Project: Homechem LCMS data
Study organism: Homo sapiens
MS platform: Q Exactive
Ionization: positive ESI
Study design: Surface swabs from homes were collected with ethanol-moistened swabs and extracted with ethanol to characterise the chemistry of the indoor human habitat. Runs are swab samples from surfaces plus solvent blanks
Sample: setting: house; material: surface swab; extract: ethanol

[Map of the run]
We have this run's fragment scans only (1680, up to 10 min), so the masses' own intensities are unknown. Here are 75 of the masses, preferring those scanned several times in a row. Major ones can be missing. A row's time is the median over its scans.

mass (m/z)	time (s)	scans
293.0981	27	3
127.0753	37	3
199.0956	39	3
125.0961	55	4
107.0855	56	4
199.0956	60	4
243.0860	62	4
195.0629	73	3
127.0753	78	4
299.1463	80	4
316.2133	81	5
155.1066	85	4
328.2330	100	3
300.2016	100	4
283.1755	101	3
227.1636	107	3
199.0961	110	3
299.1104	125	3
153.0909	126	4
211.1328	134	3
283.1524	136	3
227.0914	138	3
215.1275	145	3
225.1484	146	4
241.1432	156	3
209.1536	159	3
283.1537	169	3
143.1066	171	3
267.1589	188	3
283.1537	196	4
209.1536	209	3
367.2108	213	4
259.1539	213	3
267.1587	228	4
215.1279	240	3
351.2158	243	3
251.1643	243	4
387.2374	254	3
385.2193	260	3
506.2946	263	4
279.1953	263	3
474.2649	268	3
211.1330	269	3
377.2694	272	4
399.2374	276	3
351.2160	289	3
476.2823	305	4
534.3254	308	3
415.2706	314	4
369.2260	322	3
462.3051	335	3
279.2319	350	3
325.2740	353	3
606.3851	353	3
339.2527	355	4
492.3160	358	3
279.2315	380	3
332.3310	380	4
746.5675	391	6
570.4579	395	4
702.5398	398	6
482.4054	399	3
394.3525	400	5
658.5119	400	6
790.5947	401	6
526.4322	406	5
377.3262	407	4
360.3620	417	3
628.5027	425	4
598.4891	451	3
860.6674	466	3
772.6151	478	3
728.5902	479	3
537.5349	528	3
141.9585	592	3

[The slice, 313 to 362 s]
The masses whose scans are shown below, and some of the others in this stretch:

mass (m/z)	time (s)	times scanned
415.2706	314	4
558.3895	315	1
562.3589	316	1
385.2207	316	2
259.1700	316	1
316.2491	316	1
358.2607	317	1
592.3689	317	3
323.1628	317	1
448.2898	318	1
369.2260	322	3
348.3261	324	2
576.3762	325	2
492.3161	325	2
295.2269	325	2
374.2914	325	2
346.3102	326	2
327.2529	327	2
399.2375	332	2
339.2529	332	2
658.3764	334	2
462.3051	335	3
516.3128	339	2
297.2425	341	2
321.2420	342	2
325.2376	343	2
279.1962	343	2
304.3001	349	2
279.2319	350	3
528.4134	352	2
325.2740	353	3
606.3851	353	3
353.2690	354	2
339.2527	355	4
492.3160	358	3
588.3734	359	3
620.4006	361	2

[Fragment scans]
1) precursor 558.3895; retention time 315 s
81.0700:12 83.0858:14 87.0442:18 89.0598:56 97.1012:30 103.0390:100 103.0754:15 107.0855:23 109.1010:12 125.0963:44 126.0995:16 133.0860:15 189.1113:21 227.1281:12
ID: Low-mass fragments fit 133.0860 C6H13O3+, 109.1010 C8H13+, 107.0855 C8H11+, 103.0754 C5H11O2+, 103.0390 C4H7O3+, 97.1012 C7H13+, 89.0598 C4H9O2+, 87.0442 C4H7O2+, 83.0858 C6H11+, 81.0700 C6H9+. Formula: undetermined. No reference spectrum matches.

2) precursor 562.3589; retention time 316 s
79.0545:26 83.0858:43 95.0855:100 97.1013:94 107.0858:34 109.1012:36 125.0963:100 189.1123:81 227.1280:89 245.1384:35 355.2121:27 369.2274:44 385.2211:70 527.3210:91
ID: Ion formula probably C28H52NO10+.
Fragment ions:
79.0545: C6H7+
83.0858: C6H11+
95.0855: C7H11+
97.1013: C7H13+
107.0858: C8H11+
109.1012: C8H13+
189.1123: C9H17O4+
227.1280: C12H19O4+
245.1384: C12H21O5+
355.2121: C19H31O6+
369.2274: C20H33O6+
385.2211: C20H33O7+
527.3210: C28H47O9+ loss of H2O + NH3

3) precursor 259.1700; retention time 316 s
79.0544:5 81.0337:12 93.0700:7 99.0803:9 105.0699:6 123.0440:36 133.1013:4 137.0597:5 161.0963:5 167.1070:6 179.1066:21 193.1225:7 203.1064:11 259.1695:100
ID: Ion formula probably C17H23O2+.
Fragment ions:
79.0544: C6H7+
81.0337: C5H5O+
93.0700: C7H9+
99.0803: C6H11O+
105.0699: C8H9+
123.0440: C7H7O2+
133.1013: C10H13+
137.0597: C8H9O2+
161.0963: C11H13O+ loss of C6H10O
167.1070: C10H15O2+ loss of C7H8
179.1066: C11H15O2+ loss of C6H8
193.1225: C12H17O2+ loss of C5H6
203.1064: C13H15O2+ loss of C4H8
259.1695: precursor

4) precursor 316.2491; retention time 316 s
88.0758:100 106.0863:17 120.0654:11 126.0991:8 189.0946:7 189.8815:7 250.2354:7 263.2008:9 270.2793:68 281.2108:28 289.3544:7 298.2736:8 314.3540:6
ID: Low-mass fragments fit 120.0654 C4H10NO3+, 106.0863 C4H12NO2+, 88.0758 C4H10NO+. Formula: undetermined. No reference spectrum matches.

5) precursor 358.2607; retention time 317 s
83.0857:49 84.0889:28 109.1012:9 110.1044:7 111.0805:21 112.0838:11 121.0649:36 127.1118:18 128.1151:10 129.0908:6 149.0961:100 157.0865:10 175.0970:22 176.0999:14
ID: Low-mass fragments fit 149.0961 C10H13O+, 129.0908 C7H13O2+, 127.1118 C8H15O+, 121.0649 C8H9O+, 111.0805 C7H11O+, 109.1012 C8H13+, 83.0857 C6H11+. Formula: undetermined. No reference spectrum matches.

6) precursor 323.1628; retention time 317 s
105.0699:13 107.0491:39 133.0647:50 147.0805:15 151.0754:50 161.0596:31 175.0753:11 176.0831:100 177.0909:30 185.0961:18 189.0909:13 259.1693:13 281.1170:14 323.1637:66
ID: Losses from the precursor: C3H6 to 281.1170. Low-mass fragments fit 107.0491 C7H7O+, 105.0699 C8H9+. Formula candidates: C21H23O3+, score 0.48. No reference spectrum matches.

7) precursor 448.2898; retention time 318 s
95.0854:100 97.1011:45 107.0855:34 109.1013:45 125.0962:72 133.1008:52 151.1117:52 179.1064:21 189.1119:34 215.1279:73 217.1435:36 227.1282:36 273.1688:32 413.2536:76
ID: Ion formula probably C22H42NO8+.
Fragment ions:
95.0854: C7H11+
97.1011: C7H13+
107.0855: C8H11+
109.1013: C8H13+
133.1008: C10H13+
151.1117: C10H15O+
179.1064: C11H15O2+
189.1119: C9H17O4+
215.1279: C11H19O4+
217.1435: C11H21O4+
227.1282: C12H19O4+
273.1688: C14H25O5+
413.2536: C22H37O7+ loss of H2O + NH3

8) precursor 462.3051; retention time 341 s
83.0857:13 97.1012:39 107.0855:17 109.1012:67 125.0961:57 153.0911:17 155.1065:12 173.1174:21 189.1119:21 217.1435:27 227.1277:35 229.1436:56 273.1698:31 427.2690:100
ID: Ion C23H44NO8+, likely [M+NH4]+ of C23H40O8; structure open.
Fragment ions:
83.0857: C6H11+
97.1012: C7H13+
107.0855: C8H11+
109.1012: C8H13+
153.0911: C9H13O2+
155.1065: C9H15O2+
173.1174: C9H17O3+
189.1119: C9H17O4+
217.1435: C11H21O4+
227.1277: C12H19O4+
229.1436: C12H21O4+
273.1698: C14H25O5+
427.2690: C23H39O7+ loss of H2O + NH3

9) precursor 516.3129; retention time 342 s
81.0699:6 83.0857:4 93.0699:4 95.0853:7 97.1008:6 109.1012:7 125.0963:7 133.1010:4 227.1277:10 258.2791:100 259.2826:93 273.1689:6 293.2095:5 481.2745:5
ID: Low-mass fragments fit 109.1012 C8H13+, 97.1008 C7H13+, 95.0853 C7H11+, 81.0699 C6H9+. Formula: undetermined. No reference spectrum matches.

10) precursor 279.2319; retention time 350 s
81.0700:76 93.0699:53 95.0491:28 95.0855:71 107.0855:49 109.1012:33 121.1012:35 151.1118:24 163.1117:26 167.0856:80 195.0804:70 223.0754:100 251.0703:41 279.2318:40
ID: Composition C18H31O2+; not identified further.
Fragment ions:
81.0700: C6H9+
93.0699: C7H9+
95.0491: C6H7O+
95.0855: C7H11+
107.0855: C8H11+
109.1012: C8H13+
121.1012: C9H13+
151.1118: C10H15O+
163.1117: C11H15O+
279.2318: precursor

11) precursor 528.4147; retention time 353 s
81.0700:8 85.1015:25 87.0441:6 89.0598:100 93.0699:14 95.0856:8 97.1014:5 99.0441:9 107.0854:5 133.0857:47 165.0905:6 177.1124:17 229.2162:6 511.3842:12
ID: Low-mass fragments fit 133.0857 C6H13O3+, 107.0854 C8H11+, 99.0441 C5H7O2+, 97.1014 C7H13+, 95.0856 C7H11+, 93.0699 C7H9+, 89.0598 C4H9O2+, 87.0441 C4H7O2+, 85.1015 C6H13+, 81.0700 C6H9+. Formula: undetermined. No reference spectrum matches.

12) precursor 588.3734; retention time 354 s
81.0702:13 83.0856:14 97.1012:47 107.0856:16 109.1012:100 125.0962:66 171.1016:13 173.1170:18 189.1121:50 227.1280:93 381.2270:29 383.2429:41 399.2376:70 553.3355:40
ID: Ion formula probably C30H54NO10+.
Fragment ions:
81.0702: C6H9+
83.0856: C6H11+
97.1012: C7H13+
107.0856: C8H11+
109.1012: C8H13+
171.1016: C9H15O3+
173.1170: C9H17O3+
189.1121: C9H17O4+
227.1280: C12H19O4+
381.2270: C21H33O6+
383.2429: C21H35O6+
399.2376: C21H35O7+
553.3355: C30H49O9+ loss of H2O + NH3

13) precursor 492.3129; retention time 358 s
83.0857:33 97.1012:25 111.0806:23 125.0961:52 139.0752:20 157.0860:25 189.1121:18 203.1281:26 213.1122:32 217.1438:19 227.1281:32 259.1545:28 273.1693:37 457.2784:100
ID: Low-mass fragments fit 157.0860 C8H13O3+, 111.0806 C7H11O+, 97.1012 C7H13+, 83.0857 C6H11+. Formula: undetermined. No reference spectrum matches.

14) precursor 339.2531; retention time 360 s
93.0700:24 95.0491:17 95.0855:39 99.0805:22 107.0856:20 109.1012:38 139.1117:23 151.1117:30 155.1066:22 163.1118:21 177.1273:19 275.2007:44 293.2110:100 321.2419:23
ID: A weak lead: FA 18:3;O2 ethyl ester, C20H34O4, [M+H]+.
Fragment ions:
93.0700: C7H9+
95.0491: C6H7O+
95.0855: C7H11+
99.0805: C6H11O+
107.0856: C8H11+
109.1012: C8H13+
139.1117: C9H15O+
151.1117: C10H15O+
155.1066: C9H15O2+
163.1118: C11H15O+
177.1273: C12H17O+
275.2007: C18H27O2+
293.2110: C18H29O3+ loss of C2H6O
321.2419: C20H33O3+ loss of H2O

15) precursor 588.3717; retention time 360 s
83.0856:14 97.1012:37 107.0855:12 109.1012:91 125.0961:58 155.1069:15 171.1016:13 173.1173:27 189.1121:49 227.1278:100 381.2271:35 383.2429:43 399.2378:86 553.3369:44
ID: Ion formula probably C30H54NO10+.
Fragment ions:
83.0856: C6H11+
97.1012: C7H13+
107.0855: C8H11+
109.1012: C8H13+
155.1069: C9H15O2+
171.1016: C9H15O3+
173.1173: C9H17O3+
189.1121: C9H17O4+
227.1278: C12H19O4+
381.2271: C21H33O6+
383.2429: C21H35O6+
399.2378: C21H35O7+
553.3369: C30H49O9+ loss of H2O + NH3

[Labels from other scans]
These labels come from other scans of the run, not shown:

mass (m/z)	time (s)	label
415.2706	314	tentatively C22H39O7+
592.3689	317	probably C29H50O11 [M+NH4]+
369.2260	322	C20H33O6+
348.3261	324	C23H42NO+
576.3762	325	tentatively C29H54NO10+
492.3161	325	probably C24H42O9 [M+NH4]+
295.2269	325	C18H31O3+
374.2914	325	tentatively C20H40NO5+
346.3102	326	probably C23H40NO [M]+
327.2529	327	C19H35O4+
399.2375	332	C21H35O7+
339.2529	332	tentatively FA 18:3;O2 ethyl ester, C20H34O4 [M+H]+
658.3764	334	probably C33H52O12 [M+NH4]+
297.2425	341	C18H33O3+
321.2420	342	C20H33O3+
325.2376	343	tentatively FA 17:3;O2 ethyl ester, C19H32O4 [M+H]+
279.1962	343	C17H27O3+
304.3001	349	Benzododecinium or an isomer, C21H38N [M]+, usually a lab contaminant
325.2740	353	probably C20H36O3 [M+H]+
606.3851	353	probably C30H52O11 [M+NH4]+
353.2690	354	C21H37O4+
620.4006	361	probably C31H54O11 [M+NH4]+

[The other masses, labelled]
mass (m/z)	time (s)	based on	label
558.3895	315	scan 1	no label
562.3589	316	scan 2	tentatively C28H52NO10+
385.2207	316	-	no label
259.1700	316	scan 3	tentatively C17H23O2+
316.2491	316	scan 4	no label
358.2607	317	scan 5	no label
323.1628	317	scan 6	no label
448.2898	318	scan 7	tentatively C22H42NO8+
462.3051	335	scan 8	probably C23H40O8 [M+NH4]+
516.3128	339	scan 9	no label
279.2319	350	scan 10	C18H31O2+
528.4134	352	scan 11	no label
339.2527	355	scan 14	tentatively FA 18:3;O2 ethyl ester, C20H34O4 [M+H]+
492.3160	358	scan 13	no label
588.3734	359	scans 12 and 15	tentatively C30H54NO10+